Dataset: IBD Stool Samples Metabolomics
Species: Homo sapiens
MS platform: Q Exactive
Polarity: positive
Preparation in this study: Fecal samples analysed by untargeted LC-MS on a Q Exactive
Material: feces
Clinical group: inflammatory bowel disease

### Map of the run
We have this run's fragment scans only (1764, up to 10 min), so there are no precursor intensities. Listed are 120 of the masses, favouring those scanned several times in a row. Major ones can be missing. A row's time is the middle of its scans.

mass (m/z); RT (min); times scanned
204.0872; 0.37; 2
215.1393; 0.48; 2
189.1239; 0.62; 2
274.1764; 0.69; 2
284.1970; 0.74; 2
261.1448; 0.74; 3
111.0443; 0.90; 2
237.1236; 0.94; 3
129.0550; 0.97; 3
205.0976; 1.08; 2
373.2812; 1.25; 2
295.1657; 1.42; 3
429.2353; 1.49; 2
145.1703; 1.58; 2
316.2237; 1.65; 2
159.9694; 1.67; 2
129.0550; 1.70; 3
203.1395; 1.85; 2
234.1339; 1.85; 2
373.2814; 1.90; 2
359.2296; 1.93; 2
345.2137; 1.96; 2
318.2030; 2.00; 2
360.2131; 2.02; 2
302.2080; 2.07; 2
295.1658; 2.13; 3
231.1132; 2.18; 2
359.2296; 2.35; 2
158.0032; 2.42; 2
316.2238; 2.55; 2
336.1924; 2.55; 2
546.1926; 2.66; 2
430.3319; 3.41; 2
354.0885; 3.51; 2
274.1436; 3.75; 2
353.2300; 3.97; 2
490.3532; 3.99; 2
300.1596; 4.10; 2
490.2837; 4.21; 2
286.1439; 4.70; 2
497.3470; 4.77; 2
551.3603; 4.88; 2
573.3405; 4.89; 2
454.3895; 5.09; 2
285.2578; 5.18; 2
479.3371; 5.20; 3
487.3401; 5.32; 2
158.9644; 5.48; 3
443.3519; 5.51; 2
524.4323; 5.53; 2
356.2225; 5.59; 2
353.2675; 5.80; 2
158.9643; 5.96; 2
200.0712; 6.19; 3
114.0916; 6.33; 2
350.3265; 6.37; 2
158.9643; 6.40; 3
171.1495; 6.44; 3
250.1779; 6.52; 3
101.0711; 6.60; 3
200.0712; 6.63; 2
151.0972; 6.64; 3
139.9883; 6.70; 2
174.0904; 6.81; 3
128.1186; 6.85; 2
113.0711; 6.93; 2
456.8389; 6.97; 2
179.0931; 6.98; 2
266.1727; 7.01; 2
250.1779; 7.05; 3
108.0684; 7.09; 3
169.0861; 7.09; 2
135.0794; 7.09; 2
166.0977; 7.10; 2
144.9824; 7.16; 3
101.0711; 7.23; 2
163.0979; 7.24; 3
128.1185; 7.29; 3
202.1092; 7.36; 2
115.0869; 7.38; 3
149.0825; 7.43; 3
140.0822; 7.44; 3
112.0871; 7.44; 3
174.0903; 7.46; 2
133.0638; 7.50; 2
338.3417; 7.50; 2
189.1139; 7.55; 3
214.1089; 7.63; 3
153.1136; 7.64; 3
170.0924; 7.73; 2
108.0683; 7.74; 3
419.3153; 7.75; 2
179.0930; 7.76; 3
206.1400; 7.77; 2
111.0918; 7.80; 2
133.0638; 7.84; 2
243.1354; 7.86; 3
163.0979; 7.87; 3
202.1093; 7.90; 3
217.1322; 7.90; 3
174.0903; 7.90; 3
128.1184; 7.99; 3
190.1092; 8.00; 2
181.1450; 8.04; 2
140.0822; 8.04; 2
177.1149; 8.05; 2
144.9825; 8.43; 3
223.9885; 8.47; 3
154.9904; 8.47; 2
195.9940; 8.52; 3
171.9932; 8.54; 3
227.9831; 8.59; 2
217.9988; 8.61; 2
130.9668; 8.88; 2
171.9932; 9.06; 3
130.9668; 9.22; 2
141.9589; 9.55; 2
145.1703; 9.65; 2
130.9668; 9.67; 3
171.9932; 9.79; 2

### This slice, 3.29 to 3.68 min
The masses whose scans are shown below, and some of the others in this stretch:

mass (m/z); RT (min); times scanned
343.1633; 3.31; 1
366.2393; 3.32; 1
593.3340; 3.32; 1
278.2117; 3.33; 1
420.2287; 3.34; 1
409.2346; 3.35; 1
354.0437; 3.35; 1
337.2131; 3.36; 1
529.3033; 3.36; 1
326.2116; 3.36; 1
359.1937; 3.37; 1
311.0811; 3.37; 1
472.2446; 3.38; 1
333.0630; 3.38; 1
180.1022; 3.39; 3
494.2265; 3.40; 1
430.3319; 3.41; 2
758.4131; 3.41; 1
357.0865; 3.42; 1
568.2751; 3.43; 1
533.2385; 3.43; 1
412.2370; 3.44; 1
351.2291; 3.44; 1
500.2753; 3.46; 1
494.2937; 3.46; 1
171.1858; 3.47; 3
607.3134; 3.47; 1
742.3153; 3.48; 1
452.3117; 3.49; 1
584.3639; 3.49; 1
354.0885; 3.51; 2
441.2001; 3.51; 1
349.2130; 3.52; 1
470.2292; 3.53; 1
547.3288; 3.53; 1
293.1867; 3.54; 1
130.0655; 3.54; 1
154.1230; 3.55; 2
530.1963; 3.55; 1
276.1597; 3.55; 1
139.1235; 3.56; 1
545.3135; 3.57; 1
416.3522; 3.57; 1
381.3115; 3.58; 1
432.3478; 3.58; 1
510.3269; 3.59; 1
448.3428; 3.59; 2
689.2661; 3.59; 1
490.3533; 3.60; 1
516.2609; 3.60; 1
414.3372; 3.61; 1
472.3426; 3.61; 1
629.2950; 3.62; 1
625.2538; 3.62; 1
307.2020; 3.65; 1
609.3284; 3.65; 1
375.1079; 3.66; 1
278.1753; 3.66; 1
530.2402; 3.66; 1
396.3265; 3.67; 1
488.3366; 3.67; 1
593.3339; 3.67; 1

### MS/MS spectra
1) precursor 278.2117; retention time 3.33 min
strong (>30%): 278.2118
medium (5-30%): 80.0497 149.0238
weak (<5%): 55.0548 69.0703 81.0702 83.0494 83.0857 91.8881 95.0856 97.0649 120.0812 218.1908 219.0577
Composition C17H28NO2+; not identified further.
Annotated peaks: 55.0548 C4H7+ | 69.0703 C5H9+ | 80.0497 C5H6N+ | 81.0702 C6H9+ | 83.0494 C5H7O+ | 83.0857 C6H11+ | 95.0856 C7H11+ | 97.0649 C6H9O+ | 120.0812 C8H10N+ | 218.1908 C15H24N+ (C2H4O2 lost) | 278.2118 precursor

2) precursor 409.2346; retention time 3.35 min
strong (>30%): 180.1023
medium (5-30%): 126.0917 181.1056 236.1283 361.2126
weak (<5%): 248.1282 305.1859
Fragments with one fitting formula: 126.0917 C7H12NO+. Ranked ion formulas (unconfirmed): C21H33N2O6+ 0.20. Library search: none.

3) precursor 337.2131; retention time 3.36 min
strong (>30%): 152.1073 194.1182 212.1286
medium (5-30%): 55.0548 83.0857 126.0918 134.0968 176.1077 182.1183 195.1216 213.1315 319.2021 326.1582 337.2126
C18H29N2O4+; most likely C18H28N2O4 as [M+H]+. No structure assigned. This scan alone may not settle the call.
Annotated peaks: 55.0548 C4H7+ | 83.0857 C6H11+ | 126.0918 C7H12NO+ | 134.0968 C9H12N+ | 152.1073 C9H14NO+ | 176.1077 C11H14NO+ | 182.1183 C10H16NO2+ | 194.1182 C11H16NO2+ | 212.1286 C11H18NO3+ | 319.2021 C18H27N2O3+ (H2O lost) | 337.2126 precursor

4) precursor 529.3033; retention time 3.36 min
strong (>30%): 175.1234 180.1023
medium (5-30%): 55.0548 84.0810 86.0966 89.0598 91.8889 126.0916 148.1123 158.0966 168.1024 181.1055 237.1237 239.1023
Fragments with one fitting formula: 168.1024 C9H14NO2+, 158.0966 C11H12N+, 148.1123 C10H14N+, 126.0916 C7H12NO+, 89.0598 C4H9O2+, 86.0966 C5H12N+, 84.0810 C5H10N+, 55.0548 C4H7+. Formula: undetermined. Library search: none.

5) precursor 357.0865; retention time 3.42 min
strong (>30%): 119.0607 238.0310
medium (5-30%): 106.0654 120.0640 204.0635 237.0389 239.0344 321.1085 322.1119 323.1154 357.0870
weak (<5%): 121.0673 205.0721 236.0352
Fragments with one fitting formula: 119.0607 C7H7N2+, 106.0654 C7H8N+. Ranked ion formulas (unconfirmed): C13H17N4O6S+ 0.41. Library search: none.

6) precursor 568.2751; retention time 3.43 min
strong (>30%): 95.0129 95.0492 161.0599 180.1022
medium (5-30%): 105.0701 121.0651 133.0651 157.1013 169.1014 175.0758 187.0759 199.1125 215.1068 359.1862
Best ion formula, uncertain: C28H42NO11+.
Annotated peaks: 95.0129 C5H3O2+ | 95.0492 C6H7O+ | 105.0701 C8H9+ | 121.0651 C8H9O+ | 133.0651 C9H9O+ | 157.1013 C12H13+ | 161.0599 C10H9O2+ | 169.1014 C13H13+ | 175.0758 C11H11O2+ | 180.1022 C10H14NO2+ | 187.0759 C12H11O2+ | 199.1125 C14H15O+ | 215.1068 C14H15O2+ | 359.1862 C21H27O5+

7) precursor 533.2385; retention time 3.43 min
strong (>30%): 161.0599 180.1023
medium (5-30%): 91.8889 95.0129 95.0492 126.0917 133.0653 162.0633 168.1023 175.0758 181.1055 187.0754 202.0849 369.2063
Best ion formula, uncertain: C28H37O10+.
Annotated peaks: 95.0129 C5H3O2+ | 95.0492 C6H7O+ | 133.0653 C9H9O+ | 161.0599 C10H9O2+ | 175.0758 C11H11O2+ | 187.0754 C12H11O2+ | 369.2063 C23H29O4+
Possible structures for C28H36O10 [M+H]+ (probability): 0.39 Nomilinic acid, CC(=O)OC(CC(=O)O)C1(C)C(C(C)(C)O)CC(=O)C2(C)C1CCC1(C)C(c3ccoc3)OC(=O)C3OC312 | 0.04 CC(=O)OC(C)(C)C1C(=O)CC2(C)C(CCC3(C)C(c4ccoc4)OC(=O)C4OC432)C1(C)C(O)CC(=O)O | 0.03 CC(=O)OC1CC(=O)OCC12C(C(C)(C)O)CC(O)C1(C)C2CCC2(C)C(c3ccoc3)OC(=O)C3OC321 | 0.54 other

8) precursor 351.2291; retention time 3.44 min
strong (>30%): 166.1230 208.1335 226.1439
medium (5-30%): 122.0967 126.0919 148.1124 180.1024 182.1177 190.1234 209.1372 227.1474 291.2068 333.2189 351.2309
Ranked ion formulas (unconfirmed): C19H31N2O4+ 0.71. The first would be C19H30N2O4 as [M+H]+. Under C19H31N2O4+: assigned ions: 333.2189 C19H29N2O3+, 291.2068 C17H27N2O2+, 226.1439 C12H20NO3+, 208.1335 C12H18NO2+, 190.1234 C12H16NO+, 182.1177 C10H16NO2+, 180.1024 C10H14NO2+, 166.1230 C10H16NO+, 148.1124 C10H14N+, 126.0919 C7H12NO+, 122.0967 C8H12N+. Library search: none.

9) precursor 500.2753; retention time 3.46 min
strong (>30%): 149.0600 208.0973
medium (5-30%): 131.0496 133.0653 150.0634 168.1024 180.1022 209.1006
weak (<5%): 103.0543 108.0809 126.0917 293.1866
Best ion formula, uncertain: C27H38N3O6+.
Annotated peaks: 131.0496 C9H7O+ | 133.0653 C9H9O+ | 149.0600 C9H9O2+ | 168.1024 C9H14NO2+ | 180.1022 C10H14NO2+ | 208.0973 C11H14NO3+

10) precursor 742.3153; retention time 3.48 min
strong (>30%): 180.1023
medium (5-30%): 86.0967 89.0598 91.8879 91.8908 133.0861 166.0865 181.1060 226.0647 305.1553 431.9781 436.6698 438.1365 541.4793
Fragments with one fitting formula: 133.0861 C6H13O3+, 89.0598 C4H9O2+, 86.0967 C5H12N+. Formula: undetermined. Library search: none.

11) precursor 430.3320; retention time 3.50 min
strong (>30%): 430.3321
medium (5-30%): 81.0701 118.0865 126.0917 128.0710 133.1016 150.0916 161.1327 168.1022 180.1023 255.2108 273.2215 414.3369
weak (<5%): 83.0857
Best ion formula, uncertain: C27H44NO3+.
Annotated peaks: 81.0701 C6H9+ | 83.0857 C6H11+ | 118.0865 C5H12NO2+ | 126.0917 C7H12NO+ | 128.0710 C6H10NO2+ | 133.1016 C10H13+ | 150.0916 C9H12NO+ | 161.1327 C12H17+ | 168.1022 C9H14NO2+ | 180.1023 C10H14NO2+ | 255.2108 C19H27+ | 273.2215 C19H29O+ | 430.3321 precursor

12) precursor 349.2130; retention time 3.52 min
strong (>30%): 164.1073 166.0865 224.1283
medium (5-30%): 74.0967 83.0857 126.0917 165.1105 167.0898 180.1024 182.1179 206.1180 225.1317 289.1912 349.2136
Losses from the precursor: C2H4O2 to 289.1912. Ranked ion formulas (unconfirmed): C19H29N2O4+ 0.90. The first would be C19H28N2O4 as [M+H]+. Under C19H29N2O4+: assigned product ions: 289.1912 C17H25N2O2+, 224.1283 C12H18NO3+, 206.1180 C12H16NO2+, 182.1179 C10H16NO2+, 180.1024 C10H14NO2+, 166.0865 C9H12NO2+, 164.1073 C10H14NO+, 126.0917 C7H12NO+, 83.0857 C6H11+, 74.0967 C4H12N+. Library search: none.

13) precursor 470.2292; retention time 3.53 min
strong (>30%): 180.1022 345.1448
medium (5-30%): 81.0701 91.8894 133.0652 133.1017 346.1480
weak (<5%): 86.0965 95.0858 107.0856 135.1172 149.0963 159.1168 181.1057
Fragments with one fitting formula: 133.1017 C10H13+, 81.0701 C6H9+. Ranked ion formulas (unconfirmed): C25H32N3O6+ 0.38. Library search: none.

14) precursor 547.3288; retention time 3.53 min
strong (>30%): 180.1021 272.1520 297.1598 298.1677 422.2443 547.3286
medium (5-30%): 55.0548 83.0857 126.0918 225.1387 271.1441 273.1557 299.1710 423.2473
Best ion formula, uncertain: C32H43N4O4+. This scan alone may not settle the call.
Annotated peaks: 55.0548 C4H7+ | 83.0857 C6H11+ | 126.0918 C7H12NO+ | 180.1021 C10H14NO2+ | 225.1387 C15H17N2+ | 271.1441 C16H19N2O2+ | 272.1520 C16H20N2O2+• | 297.1598 C18H21N2O2+ | 298.1677 C18H22N2O2+• | 422.2443 C25H32N3O3+ | 547.3286 precursor

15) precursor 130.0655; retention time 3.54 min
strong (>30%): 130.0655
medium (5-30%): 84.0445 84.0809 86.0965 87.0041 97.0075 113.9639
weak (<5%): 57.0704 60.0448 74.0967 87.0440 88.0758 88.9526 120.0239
Composition C9H8N+; not identified further. May be an in-source fragment.

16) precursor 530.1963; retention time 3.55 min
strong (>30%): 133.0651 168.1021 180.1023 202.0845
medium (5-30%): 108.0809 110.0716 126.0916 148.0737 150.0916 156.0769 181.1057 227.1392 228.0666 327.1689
Fragments with one fitting formula: 156.0769 C6H10N3O2+, 150.0916 C9H12NO+, 126.0916 C7H12NO+, 110.0716 C5H8N3+, 108.0809 C7H10N+. Possible markers: 110.0716 (histidine immonium). Ranked ion formulas (unconfirmed): C26H32N3O7S+ 0.27. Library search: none.

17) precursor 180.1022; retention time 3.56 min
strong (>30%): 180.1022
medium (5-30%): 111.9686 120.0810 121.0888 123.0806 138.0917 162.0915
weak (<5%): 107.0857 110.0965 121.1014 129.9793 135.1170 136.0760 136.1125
Composition C10H14NO2+; not identified further. This scan alone may not settle the call.
Annotated peaks: 107.0857 C8H11+ (C2H3NO2 lost) | 110.0965 C7H12N+ (C3H2O2 lost) | 120.0810 C8H10N+ (C2H4O2 lost) | 121.0888 C8H11N+• | 121.1014 C9H13+ (CHNO2 lost) | 123.0806 C8H11O+ (C2H3NO lost) | 136.0760 C8H10NO+ (C2H4O lost) | 136.1125 C9H14N+ (CO2 lost) | 138.0917 C8H12NO+ (C2H2O lost) | 162.0915 C10H12NO+ (H2O lost) | 180.1022 precursor

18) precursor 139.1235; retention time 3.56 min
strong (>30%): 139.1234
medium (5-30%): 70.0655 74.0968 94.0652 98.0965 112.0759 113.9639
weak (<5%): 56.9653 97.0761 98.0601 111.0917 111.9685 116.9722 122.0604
Best ion formula, uncertain: C8H15N2+. The call may need more than this one scan.

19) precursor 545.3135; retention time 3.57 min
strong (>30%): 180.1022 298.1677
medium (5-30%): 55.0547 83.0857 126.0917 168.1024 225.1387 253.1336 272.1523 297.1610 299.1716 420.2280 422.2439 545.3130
Fragments with one fitting formula: 168.1024 C9H14NO2+, 126.0917 C7H12NO+, 83.0857 C6H11+, 55.0547 C4H7+. Formula: undetermined. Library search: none.

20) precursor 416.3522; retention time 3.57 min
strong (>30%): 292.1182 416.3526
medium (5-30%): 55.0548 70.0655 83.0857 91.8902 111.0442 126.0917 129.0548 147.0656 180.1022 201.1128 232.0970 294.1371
Best ion formula, uncertain: C27H46NO2+. This scan alone may not settle the call.

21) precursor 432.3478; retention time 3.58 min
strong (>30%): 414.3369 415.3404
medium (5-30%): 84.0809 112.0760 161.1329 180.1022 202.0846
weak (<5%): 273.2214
[M+H]+ of C27H45NO3; a weak lead is CC1CNC2C(C)C3C(CC4C5CCC6CC(O)CCC6(C)C5CCC43C)OC2(O)C1 or something close to it.
Annotated peaks: 84.0809 C5H10N+ | 112.0760 C6H10NO+ | 161.1329 C12H17+ | 180.1022 C10H14NO2+ | 273.2214 C19H29O+ | 414.3369 C27H44NO2+ (H2O lost)
Possible structures for C27H45NO3 [M+H]+ (probability): 0.35 CC1CNC2C(C)C3C(CC4C5CCC6CC(O)CCC6(C)C5CCC43C)OC2(O)C1 | 0.06 CC1CNC2(CC1O)OC1CC3C4CCC5CC(O)CCC5(C)C4CCC3(C)C1C2C | 0.03 Peimine, CC1CCC2N(C1)CC1C3CC4C(CC(O)C5CC(O)CCC54C)C3CCC1C2(C)O | 0.56 other

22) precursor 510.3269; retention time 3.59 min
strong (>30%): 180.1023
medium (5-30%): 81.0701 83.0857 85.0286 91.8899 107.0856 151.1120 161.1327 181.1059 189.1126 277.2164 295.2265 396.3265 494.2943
Composition C24H48NO10+; not identified further. This scan alone may not settle the call.
Annotated peaks: 81.0701 C6H9+ | 83.0857 C6H11+ | 85.0286 C4H5O2+ | 107.0856 C8H11+ | 151.1120 C10H15O+ | 161.1327 C12H17+ | 180.1023 C10H14NO2+ | 189.1126 C9H17O4+ | 277.2164 C18H29O2+

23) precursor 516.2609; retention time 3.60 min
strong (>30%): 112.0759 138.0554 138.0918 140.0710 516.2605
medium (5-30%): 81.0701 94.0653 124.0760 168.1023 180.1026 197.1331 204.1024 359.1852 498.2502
Ranked ion formulas (unconfirmed): C28H38NO8+ 0.73. Under C28H38NO8+: peaks explained: 498.2502 C28H36NO7+, 359.1852 C21H27O5+, 204.1024 C12H14NO2+, 197.1331 C15H17+, 180.1026 C10H14NO2+, 168.1023 C9H14NO2+, 140.0710 C7H10NO2+, 138.0918 C8H12NO+, 138.0554 C7H8NO2+, 124.0760 C7H10NO+, 112.0759 C6H10NO+, 94.0653 C6H8N+, 81.0701 C6H9+. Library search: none.

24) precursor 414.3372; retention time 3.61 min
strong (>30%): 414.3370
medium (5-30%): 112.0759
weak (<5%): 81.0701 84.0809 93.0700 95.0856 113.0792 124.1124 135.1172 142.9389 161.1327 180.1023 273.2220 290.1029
Comes out with scan 21, and together they fit one molecule, C27H45NO3, as [M+H]+ there and [M+H-H2O]+ here. That would make the ion C27H44NO2+.
Annotated peaks: 81.0701 C6H9+ | 84.0809 C5H10N+ | 93.0700 C7H9+ | 95.0856 C7H11+ | 112.0759 C6H10NO+ | 124.1124 C8H14N+ | 135.1172 C10H15+ | 161.1327 C12H17+ | 180.1023 C10H14NO2+ | 273.2220 C19H29O+ | 414.3370 precursor
Possible structures for C27H43NO2 [M+H]+ (probability): 0.11 CC1C=CC2(NC1)OC1CC3C4CCC5CC(O)CCC5(C)C4CCC3(C)C1C2C (in silico) | 0.06 CC1CNC2=C(C1)OC1CC3C4CCC5CC(O)CCC5(C)C4CCC3(C)C1C2C | 0.05 CC1CN=C(C(C)C2CCC3C4CCC5CC(O)CCC5(C)C4CCC23C)C(=O)C1 | 0.78 other

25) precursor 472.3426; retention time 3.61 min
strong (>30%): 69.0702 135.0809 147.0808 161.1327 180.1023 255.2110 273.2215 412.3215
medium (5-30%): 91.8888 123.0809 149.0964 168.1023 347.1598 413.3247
Best ion formula, uncertain: C29H46NO4+. Another ion of the same compound would help confirm this.
Annotated peaks: 69.0702 C5H9+ | 123.0809 C8H11O+ | 135.0809 C9H11O+ | 147.0808 C10H11O+ | 149.0964 C10H13O+ | 161.1327 C12H17+ | 168.1023 C9H14NO2+ | 180.1023 C10H14NO2+ | 255.2110 C19H27+ | 273.2215 C19H29O+ | 412.3215 C27H42NO2+ (C2H4O2 lost)

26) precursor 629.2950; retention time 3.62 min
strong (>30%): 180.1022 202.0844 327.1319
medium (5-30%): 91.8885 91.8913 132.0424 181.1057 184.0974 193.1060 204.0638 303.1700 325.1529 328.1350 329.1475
Best ion formula, uncertain: C33H42N4NaO7+.
Annotated peaks: 132.0424 C6H7NNaO+ | 180.1022 C10H14NO2+ | 184.0974 C9H14NO3+ | 193.1060 C7H14N4NaO+ | 202.0844 C10H13NNaO2+ | 204.0638 C9H11NNaO3+ | 303.1700 C17H23N2O3+ | 325.1529 C17H22N2NaO3+ | 327.1319 C16H20N2NaO4+ | 329.1475 C16H22N2NaO4+

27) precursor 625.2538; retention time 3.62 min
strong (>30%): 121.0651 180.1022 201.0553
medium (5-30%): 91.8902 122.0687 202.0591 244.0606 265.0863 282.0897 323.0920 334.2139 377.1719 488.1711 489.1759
Best ion formula, uncertain: C36H37N2O8+.
Annotated peaks: 121.0651 C8H9O+ | 180.1022 C10H14NO2+ | 201.0553 C12H9O3+ | 244.0606 C13H10NO4+ | 265.0863 C17H13O3+ | 323.0920 C19H15O5+ | 377.1719 C19H25N2O6+ | 488.1711 C28H26NO7+
Possible structures for C36H36N2O8 [M+H]+ (probability): 0.07 Grossamide or its isomer, COc1cc(C2Oc3c(OC)cc(C=CC(=O)NCCc4ccc(O)cc4)cc3C2C(=O)NCCc2ccc(O)cc2)ccc1O | 0.07 Cannabisin D, COc1cc(C2c3cc(O)c(OC)cc3C=C(C(=O)NCCc3ccc(O)cc3)C2C(=O)NCCc2ccc(O)cc2)ccc1O | 0.06 COc1cc(C=C(Oc2ccc(C=CC(=O)NCCc3ccc(O)cc3)cc2OC)C(=O)NCCc2ccc(O)cc2)ccc1O | 0.80 other

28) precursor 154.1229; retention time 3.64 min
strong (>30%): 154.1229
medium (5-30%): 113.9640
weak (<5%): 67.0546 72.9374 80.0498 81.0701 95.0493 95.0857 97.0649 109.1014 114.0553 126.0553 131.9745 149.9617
Best ion formula, uncertain: C9H16NO+.

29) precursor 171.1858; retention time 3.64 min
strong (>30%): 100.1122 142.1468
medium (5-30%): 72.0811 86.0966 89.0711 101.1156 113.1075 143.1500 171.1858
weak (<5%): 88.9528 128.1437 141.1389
C10H23N2+; most likely C10H22N2 as [M+H]+. No structure assigned.
Annotated peaks: 72.0811 C4H10N+ (C6H13N lost) | 86.0966 C5H12N+ (C5H11N lost) | 100.1122 C6H14N+ (C4H9N lost) | 113.1075 C6H13N2+ (C4H10 lost) | 128.1437 C8H18N+ (C2H5N lost) | 171.1858 precursor
Possible structures for C10H22N2 [M+H]+ (probability): 0.17 N,N,N',N'-tetraethylethene-1,2-diamine, CCN(C=CN(CC)CC)CC | 0.83 other

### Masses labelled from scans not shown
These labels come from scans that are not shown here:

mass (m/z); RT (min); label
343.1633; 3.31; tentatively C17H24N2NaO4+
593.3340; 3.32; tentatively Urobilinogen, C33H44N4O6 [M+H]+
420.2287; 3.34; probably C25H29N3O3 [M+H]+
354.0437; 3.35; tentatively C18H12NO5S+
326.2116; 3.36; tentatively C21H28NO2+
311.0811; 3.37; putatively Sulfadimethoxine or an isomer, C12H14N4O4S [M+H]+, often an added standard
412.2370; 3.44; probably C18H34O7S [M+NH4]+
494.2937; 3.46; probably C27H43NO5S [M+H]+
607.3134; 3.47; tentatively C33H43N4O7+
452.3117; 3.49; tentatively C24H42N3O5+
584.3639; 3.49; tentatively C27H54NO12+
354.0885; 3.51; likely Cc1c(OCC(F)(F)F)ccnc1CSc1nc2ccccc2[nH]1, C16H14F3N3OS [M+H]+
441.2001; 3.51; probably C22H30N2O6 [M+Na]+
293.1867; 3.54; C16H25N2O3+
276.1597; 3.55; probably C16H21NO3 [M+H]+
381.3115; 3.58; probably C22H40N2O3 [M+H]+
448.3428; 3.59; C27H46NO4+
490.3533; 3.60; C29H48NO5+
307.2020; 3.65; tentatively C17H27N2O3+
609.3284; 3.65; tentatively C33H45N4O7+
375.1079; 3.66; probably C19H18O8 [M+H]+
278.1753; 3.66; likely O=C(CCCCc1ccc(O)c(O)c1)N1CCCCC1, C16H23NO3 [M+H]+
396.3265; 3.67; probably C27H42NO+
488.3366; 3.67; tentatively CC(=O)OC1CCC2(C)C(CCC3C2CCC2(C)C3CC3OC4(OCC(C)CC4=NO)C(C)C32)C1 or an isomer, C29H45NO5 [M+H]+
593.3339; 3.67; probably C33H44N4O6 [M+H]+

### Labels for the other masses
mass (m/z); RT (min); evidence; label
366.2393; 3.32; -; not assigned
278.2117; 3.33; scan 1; C17H28NO2+
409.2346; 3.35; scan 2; not assigned
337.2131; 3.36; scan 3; probably C18H28N2O4 [M+H]+
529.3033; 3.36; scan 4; not assigned
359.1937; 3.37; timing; probably [M+Na]+ of the molecule that gives 337.2131 (C18H28N2O4)
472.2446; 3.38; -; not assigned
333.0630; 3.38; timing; probably [M+Na]+ of the molecule that gives 311.0811 (putatively Sulfadimethoxine or an isomer), often an added standard
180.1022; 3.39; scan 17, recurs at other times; probably C10H14NO2+ (perhaps background, or a peak's tail)
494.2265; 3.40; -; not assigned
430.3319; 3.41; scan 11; tentatively C27H44NO3+
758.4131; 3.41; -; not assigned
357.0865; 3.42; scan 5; not assigned
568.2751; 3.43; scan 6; tentatively C28H42NO11+
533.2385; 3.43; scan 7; tentatively C28H37O10+
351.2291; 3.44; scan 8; not assigned
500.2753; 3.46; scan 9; tentatively C27H38N3O6+
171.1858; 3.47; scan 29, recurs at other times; probably C10H22N2 [M+H]+ (perhaps background, or a peak's tail)
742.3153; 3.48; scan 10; not assigned
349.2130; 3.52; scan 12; not assigned
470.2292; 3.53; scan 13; not assigned
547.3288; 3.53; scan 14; tentatively C32H43N4O4+
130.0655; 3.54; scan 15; probably C9H8N+
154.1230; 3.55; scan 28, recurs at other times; tentatively C9H16NO+ (perhaps background, or a peak's tail)
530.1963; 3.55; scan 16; not assigned
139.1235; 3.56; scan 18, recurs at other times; tentatively C8H15N2+ (perhaps background, or a peak's tail)
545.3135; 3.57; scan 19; not assigned
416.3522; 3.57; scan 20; tentatively C27H46NO2+
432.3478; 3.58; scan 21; tentatively CC1CNC2C(C)C3C(CC4C5CCC6CC(O)CCC6(C)C5CCC43C)OC2(O)C1 or an isomer, C27H45NO3 [M+H]+
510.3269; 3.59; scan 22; probably C24H48NO10+
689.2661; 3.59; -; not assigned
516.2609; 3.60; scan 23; not assigned
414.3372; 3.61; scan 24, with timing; probably [M+H-H2O]+ of the molecule that gives 432.3478 (C27H45NO3)
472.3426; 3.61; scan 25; tentatively C29H46NO4+
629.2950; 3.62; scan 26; tentatively C33H42N4NaO7+
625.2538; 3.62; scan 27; tentatively C36H37N2O8+
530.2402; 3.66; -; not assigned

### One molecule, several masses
- At 3.36 min, 2 masses probably come from one molecule, C18H28N2O4: 337.2131 [M+H]+ and 359.1937 [M+Na]+.
- At 3.37 min, 2 masses probably come from one molecule, putatively Sulfadimethoxine or an isomer (C12H14N4O4S), often an added standard: 311.0811 [M+H]+ and 333.0630 [M+Na]+.
- At 3.58 min, 2 masses probably come from one molecule, tentatively CC1CNC2C(C)C3C(CC4C5CCC6CC(O)CCC6(C)C5CCC43C)OC2(O)C1 or an isomer (C27H45NO3): 432.3478 [M+H]+ and 414.3372 [M+H-H2O]+.